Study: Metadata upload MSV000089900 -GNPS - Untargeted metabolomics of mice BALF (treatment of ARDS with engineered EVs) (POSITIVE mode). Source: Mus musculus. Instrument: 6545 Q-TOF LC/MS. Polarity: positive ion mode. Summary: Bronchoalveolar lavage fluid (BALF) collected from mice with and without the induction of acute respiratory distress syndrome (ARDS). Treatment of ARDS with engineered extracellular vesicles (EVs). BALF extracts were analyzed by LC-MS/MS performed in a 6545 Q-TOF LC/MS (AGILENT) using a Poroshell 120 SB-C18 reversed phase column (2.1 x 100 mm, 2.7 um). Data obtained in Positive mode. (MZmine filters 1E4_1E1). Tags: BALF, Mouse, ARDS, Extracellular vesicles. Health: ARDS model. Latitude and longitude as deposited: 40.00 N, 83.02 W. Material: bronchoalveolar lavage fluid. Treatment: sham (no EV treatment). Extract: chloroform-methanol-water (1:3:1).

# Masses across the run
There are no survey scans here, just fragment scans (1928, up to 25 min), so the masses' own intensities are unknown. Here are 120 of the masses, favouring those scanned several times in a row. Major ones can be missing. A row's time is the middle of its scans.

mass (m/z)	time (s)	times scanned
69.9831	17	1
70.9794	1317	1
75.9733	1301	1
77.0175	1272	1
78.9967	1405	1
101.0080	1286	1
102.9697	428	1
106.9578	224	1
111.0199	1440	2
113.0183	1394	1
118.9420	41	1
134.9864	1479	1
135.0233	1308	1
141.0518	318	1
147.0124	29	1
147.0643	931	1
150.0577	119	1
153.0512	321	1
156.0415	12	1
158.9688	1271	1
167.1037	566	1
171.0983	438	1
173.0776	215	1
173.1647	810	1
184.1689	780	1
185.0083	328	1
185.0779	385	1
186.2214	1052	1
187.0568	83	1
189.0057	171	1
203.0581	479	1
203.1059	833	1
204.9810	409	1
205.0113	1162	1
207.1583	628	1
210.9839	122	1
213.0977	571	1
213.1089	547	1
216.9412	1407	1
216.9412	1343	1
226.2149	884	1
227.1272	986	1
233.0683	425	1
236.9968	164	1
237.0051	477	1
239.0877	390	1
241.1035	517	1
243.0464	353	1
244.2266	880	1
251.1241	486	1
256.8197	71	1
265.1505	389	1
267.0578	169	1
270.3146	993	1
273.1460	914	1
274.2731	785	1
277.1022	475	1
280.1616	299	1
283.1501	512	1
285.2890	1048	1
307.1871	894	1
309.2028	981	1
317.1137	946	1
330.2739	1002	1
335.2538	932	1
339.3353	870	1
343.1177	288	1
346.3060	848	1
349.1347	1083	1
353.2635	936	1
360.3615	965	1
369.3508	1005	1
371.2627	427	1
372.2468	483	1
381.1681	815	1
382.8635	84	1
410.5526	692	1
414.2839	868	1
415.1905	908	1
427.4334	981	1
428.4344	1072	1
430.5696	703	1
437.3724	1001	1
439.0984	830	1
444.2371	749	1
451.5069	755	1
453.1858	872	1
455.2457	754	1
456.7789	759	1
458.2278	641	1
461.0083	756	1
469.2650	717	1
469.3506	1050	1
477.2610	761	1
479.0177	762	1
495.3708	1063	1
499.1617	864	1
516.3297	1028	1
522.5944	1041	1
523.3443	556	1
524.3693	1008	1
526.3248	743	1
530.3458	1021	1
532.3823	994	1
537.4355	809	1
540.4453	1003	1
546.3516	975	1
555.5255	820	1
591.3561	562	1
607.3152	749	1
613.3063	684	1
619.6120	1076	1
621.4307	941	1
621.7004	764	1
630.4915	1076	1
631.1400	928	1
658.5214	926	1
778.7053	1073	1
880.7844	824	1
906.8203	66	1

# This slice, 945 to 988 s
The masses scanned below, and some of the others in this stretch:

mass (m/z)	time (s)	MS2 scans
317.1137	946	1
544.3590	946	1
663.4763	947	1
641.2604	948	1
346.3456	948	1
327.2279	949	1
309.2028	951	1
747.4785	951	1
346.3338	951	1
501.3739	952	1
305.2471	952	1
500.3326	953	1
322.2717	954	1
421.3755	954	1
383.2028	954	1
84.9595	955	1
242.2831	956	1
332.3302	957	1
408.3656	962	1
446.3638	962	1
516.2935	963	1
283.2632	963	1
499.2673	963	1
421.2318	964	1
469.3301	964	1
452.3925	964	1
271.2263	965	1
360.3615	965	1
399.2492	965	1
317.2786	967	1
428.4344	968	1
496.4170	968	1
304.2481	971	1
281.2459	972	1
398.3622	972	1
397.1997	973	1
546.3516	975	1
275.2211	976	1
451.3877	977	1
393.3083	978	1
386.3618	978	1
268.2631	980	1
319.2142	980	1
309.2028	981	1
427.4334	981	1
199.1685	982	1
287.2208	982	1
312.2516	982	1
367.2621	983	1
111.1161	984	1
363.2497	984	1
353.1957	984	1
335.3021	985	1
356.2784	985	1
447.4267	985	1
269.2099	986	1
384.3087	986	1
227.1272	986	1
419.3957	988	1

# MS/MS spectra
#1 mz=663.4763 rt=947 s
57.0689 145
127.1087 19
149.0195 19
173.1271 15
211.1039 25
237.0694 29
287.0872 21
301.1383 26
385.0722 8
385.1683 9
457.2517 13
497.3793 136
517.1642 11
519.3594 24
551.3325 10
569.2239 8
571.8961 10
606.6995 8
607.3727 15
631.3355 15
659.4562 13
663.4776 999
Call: Best ion formula, uncertain: C37H68NaO8+. This ion alone may not settle the call.
Peak formulas, by exact mass: 663.4776 = precursor; 149.0195 = C6H6NaO3+; 57.0689 = C4H9+

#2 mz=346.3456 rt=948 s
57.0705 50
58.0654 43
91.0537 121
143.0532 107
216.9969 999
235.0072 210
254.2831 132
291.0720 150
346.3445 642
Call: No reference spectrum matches. No confident formula.

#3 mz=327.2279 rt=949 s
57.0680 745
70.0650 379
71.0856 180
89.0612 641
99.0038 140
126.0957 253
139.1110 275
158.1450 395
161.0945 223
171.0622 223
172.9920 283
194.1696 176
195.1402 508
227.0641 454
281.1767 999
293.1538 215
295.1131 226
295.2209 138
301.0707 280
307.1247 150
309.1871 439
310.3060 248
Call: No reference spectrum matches. No confident formula.

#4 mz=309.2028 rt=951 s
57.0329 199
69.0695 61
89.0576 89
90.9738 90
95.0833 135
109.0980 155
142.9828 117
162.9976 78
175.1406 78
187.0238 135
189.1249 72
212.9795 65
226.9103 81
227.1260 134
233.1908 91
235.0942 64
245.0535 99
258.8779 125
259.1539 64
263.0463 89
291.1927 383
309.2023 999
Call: Best ion formula, uncertain: C16H30NaO4+.

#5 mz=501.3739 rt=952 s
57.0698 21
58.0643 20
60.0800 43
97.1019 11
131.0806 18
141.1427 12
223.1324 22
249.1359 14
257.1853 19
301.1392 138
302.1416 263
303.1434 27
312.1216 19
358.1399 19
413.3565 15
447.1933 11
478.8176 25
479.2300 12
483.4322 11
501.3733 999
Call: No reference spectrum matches. No confident formula.

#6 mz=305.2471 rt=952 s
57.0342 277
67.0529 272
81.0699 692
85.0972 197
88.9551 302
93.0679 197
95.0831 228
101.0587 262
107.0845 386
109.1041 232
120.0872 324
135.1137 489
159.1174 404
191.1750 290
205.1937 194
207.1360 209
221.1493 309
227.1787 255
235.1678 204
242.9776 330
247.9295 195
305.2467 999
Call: Composition C20H33O2+; not identified further.

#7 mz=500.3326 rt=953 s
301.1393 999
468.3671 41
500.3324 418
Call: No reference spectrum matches. Formula candidates: C23H51NO8P+ 0.09.

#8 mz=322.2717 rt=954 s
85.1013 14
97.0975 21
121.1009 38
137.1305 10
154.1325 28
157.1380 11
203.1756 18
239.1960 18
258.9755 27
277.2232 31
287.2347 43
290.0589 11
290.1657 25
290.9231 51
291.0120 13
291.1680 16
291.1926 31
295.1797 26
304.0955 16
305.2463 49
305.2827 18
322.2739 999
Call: Best ion formula, uncertain: C20H36NO2+.

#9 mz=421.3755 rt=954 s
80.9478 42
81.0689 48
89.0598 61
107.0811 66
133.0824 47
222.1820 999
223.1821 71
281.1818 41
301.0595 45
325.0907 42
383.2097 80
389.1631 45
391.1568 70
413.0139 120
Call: Tentatively Dodecanamide, CCCCCCCCCCCC(N)=O or a related isomer (C12H25NO, [2M+Na]+). This ion alone may not settle the call.
Peak formulas, by exact mass: 222.1820 = C12H25NNaO+; 107.0811 = C3H11N2O2+; 81.0689 = C6H9+

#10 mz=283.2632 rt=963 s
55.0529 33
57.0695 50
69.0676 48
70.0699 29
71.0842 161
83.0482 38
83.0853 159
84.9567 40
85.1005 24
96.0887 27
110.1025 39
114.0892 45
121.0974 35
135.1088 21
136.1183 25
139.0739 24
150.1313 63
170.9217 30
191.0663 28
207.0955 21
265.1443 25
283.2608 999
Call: Best ion formula, uncertain: C18H35O2+.

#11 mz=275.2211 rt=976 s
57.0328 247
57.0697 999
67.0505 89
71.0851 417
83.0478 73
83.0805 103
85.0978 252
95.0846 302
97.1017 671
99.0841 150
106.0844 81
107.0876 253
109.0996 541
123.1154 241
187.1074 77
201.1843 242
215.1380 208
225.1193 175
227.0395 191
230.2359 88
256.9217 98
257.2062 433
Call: Likely the lipid MG 12:0 (C15H30O4, [M+H]+).
Peak formulas, by exact mass: 201.1843 = C12H25O2+; 123.1154 = C9H15+; 109.0996 = C8H13+; 97.1017 = C7H13+; 95.0846 = C7H11+; 83.0478 = C5H7O+; 71.0851 = C5H11+; 57.0697 = C4H9+; 57.0328 = C3H5O+

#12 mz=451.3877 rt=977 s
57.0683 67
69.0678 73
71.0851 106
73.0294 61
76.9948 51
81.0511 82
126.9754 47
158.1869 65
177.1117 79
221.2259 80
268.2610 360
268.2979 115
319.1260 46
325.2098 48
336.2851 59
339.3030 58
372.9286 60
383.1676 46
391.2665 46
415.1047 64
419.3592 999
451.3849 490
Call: Best ion formula, uncertain: C27H51N2O3+.
Peak formulas, by exact mass: 451.3849 = precursor; 419.3592 = C26H47N2O2+; 339.3030 = C25H39+; 268.2979 = C18H38N+; 268.2610 = C17H34NO+; 221.2259 = C16H29+; 71.0851 = C5H11+
Structure candidates for C27H50N2O3 [M+H]+, most likely first: CCCCCCCCCCCCC1CC(=O)N(C2CC(C)(C)N(COC)C(C)(C)C2)C1=O, p=0.11; not listed, p=0.89

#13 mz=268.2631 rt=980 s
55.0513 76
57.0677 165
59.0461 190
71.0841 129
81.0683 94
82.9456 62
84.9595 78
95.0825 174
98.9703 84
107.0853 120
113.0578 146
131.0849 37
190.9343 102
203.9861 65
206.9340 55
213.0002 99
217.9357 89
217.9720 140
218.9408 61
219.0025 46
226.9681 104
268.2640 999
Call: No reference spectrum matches. No confident formula.

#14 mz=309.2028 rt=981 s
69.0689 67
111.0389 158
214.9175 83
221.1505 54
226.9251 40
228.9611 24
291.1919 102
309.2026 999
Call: Composition C16H30NaO4+; not identified further.

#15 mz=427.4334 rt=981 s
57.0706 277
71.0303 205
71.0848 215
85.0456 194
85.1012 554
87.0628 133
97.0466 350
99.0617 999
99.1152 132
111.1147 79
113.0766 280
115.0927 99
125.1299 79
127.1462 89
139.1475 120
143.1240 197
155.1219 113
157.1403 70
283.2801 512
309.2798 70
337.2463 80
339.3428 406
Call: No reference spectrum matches. No confident formula.

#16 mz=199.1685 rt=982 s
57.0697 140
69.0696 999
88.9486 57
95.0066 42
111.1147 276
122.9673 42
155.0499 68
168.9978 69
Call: Composition C12H23O2+; not identified further. This scan alone may not settle the call.
Peak formulas, by exact mass: 69.0696 = C5H9+; 57.0697 = C4H9+

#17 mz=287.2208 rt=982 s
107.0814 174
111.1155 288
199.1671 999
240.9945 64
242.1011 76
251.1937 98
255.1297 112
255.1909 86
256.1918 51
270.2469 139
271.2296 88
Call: Likely formula C16H30O4 ([M+H]+, ion C16H31O4+).
Peak formulas, by exact mass: 199.1671 = C12H23O2+; 111.1155 = C8H15+
Structure candidates for C16H30O4 [M+H]+, most likely first: 2,2,4-Trimethyl-1,3-pentadienol diisobutyrate, CC(C)C(=O)OCC(C)(C)C(OC(=O)C(C)C)C(C)C, p=0.39; 2,4,4-trimethylpentane-1,3-diyl bis(2-methylpropanoate), CC(C)C(=O)OCC(C)C(OC(=O)C(C)C)C(C)(C)C, p=0.05; not listed, p=0.56

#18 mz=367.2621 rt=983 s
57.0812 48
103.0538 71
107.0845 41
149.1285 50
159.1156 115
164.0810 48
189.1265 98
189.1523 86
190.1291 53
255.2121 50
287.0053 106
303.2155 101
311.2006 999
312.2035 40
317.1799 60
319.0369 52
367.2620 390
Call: Best ion formula, uncertain: C25H35O2+.
Peak formulas, by exact mass: 367.2620 = precursor; 311.2006 = C21H27O2+; 189.1265 = C13H17O+; 159.1156 = C12H15+; 107.0845 = C8H11+; 103.0538 = C8H7+

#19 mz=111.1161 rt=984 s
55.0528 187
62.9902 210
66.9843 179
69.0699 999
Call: Likely formula C8H16O ([M+H-H2O]+, ion C8H15+). This scan alone may not settle the call.
Peak formulas, by exact mass: 69.0699 = C5H9+
Structure candidates for C8H16O [M+H-H2O]+, most likely first: Octanal, CCCCCCCC=O, p=0.17; 1-Octen-3-ol, C=CC(O)CCCCC, p=0.11; 2-Octanone, CCCCCCC(C)=O, p=0.05; not listed, p=0.67

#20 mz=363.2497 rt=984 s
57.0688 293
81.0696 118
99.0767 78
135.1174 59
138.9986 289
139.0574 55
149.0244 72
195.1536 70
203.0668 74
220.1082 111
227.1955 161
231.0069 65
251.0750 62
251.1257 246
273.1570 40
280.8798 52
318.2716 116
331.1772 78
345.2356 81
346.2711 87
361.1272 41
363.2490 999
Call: Best ion formula, uncertain: C20H36NaO4+.

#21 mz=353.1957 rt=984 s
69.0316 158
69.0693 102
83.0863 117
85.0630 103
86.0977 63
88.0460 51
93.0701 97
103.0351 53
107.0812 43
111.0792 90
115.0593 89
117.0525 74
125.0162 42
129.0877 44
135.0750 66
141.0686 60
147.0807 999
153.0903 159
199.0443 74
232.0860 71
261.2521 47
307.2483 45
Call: Likely formula C19H28O6 ([M+H]+, ion C19H29O6+). This scan alone may not settle the call.
Peak formulas, by exact mass: 153.0903 = C9H13O2+; 147.0807 = C10H11O+; 141.0686 = C11H9+; 111.0792 = C7H11O+; 93.0701 = C7H9+; 69.0693 = C5H9+

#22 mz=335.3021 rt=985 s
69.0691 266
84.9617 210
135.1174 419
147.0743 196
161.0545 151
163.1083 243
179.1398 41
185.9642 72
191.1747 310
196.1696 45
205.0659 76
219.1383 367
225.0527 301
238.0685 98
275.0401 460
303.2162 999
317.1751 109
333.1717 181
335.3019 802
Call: Composition C19H40N2NaO+; not identified further. This ion alone may not settle the call.

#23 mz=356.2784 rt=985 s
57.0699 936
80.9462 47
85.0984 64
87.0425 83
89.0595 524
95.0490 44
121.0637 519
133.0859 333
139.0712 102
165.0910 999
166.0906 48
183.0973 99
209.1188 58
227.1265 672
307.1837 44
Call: Likely CC(C)(C)CC(C)(C)c1ccc(OCCOCCOCCO)cc1 (C20H34O4, [M+NH4]+). Likely class: Benzene and substituted derivatives.
Peak formulas, by exact mass: 227.1265 = C12H19O4+ (piece *c1ccc(OCCOCCOCCO)cc1); 165.0910 = C10H13O2+; 121.0637 = C8H9O+; 95.0490 = C6H7O+; 57.0699 = C4H9+ (piece *C(C)(C)C)
Structure candidates for C20H34O4 [M+NH4]+, most likely first: CC(C)(C)CC(C)(C)c1ccc(OCCOCCOCCO)cc1, p=0.71; not listed, p=0.29

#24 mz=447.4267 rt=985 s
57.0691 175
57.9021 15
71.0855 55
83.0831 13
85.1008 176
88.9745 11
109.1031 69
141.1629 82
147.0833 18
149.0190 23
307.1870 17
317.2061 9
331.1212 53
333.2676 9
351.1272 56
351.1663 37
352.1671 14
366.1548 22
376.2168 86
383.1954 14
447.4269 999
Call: Tentatively 1-dodecyl-3-tetradecylurea, CCCCCCCCCCCCCCNC(=O)NCCCCCCCCCCCC or a related isomer (C27H56N2O, [M+Na]+). Likely class: Organic carbonic acids and derivatives. This ion alone may not settle the call.
Peak formulas, by exact mass: 447.4269 = precursor; 141.1629 = C10H21+; 85.1008 = C6H13+; 71.0855 = C5H11+; 57.0691 = C4H9+

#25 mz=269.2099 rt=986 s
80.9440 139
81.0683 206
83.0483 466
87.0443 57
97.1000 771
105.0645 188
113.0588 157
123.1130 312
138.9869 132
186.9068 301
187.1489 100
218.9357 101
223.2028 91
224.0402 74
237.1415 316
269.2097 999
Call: Best ion formula, uncertain: C16H29O3+.

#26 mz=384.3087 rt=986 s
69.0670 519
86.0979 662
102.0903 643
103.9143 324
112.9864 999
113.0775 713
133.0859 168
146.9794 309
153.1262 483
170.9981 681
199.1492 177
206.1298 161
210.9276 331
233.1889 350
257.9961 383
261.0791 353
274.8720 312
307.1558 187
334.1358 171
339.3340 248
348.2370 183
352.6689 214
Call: Best ion formula, uncertain: C22H42NO4+. Some main peaks are unassigned, so the spectrum may be mixed.

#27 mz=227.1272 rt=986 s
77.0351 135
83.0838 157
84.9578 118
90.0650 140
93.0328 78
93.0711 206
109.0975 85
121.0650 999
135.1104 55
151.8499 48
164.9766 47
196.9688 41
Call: Likely 2-[2-(2-phenoxyethoxy)ethoxy]ethanol, OCCOCCOCCOc1ccccc1 (C12H18O4, [M+H]+). Likely class: Phenol ethers. This scan alone may not settle the call.
Peak formulas, by exact mass: 121.0650 = C8H9O+ (piece *CCOc1ccccc1); 93.0328 = C6H5O+ (piece *Oc1ccccc1)
Structure candidates for C12H18O4 [M+H]+, most likely first: 2-[2-(2-phenoxyethoxy)ethoxy]ethanol, OCCOCCOCCOc1ccccc1, p=0.71; not listed, p=0.29

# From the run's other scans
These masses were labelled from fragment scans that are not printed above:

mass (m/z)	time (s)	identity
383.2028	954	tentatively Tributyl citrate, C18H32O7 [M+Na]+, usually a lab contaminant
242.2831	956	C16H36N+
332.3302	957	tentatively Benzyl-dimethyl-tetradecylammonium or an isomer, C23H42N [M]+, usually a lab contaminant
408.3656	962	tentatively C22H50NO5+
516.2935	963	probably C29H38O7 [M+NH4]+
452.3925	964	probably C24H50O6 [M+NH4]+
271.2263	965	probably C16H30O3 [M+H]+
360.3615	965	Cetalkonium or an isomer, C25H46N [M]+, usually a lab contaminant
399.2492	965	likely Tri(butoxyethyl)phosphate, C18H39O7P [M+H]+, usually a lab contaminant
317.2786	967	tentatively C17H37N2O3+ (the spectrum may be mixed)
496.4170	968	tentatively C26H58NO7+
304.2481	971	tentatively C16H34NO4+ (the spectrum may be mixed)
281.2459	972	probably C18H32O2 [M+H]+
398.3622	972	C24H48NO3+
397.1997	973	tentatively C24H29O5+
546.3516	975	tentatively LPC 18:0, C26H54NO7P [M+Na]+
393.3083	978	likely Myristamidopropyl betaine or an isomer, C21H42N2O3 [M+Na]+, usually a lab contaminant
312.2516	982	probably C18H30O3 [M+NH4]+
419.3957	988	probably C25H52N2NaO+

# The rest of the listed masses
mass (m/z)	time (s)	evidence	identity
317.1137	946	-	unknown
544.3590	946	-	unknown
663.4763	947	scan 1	tentatively C37H68NaO8+
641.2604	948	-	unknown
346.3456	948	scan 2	unknown
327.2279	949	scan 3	unknown
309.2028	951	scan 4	tentatively C16H30NaO4+
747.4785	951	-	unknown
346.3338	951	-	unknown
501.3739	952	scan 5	unknown
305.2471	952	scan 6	probably C20H33O2+
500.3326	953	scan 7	unknown
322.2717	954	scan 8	tentatively C20H36NO2+
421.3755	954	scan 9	tentatively Dodecanamide or an isomer, C12H25NO [2M+Na]+, usually a lab contaminant
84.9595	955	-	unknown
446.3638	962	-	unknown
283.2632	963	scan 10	tentatively C18H35O2+
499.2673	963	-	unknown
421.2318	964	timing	probably [M+Na]+ of the molecule that gives 399.2492 (likely Tri(butoxyethyl)phosphate), usually a lab contaminant
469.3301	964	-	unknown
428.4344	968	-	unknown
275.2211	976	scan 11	likely MG 12:0, C15H30O4 [M+H]+
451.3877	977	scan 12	tentatively C27H51N2O3+
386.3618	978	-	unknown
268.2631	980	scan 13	unknown
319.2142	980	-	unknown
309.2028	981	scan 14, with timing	probably [M+Na]+ of the molecule that gives 287.2208 (C16H30O4)
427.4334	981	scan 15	unknown
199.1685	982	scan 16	probably C12H23O2+
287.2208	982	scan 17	probably C16H30O4 [M+H]+
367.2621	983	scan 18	tentatively C25H35O2+
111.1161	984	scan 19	probably C8H16O [M+H-H2O]+
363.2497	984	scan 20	tentatively C20H36NaO4+
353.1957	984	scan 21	probably C19H28O6 [M+H]+
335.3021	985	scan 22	probably C19H40N2NaO+
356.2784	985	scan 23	likely CC(C)(C)CC(C)(C)c1ccc(OCCOCCOCCO)cc1, C20H34O4 [M+NH4]+, usually a lab contaminant
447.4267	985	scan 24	tentatively 1-dodecyl-3-tetradecylurea or an isomer, C27H56N2O [M+Na]+, usually a lab contaminant
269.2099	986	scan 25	tentatively C16H29O3+
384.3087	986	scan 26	tentatively C22H42NO4+ (the spectrum may be mixed)
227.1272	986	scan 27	likely 2-[2-(2-phenoxyethoxy)ethoxy]ethanol, C12H18O4 [M+H]+, usually a lab contaminant

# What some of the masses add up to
- At 965 s, 2 masses probably come from one molecule, likely Tri(butoxyethyl)phosphate (C18H39O7P), usually a lab contaminant: 399.2492 [M+H]+ and 421.2318 [M+Na]+.
- At 982 s, 2 masses probably come from one molecule, C16H30O4: 287.2208 [M+H]+ and 309.2028 [M+Na]+.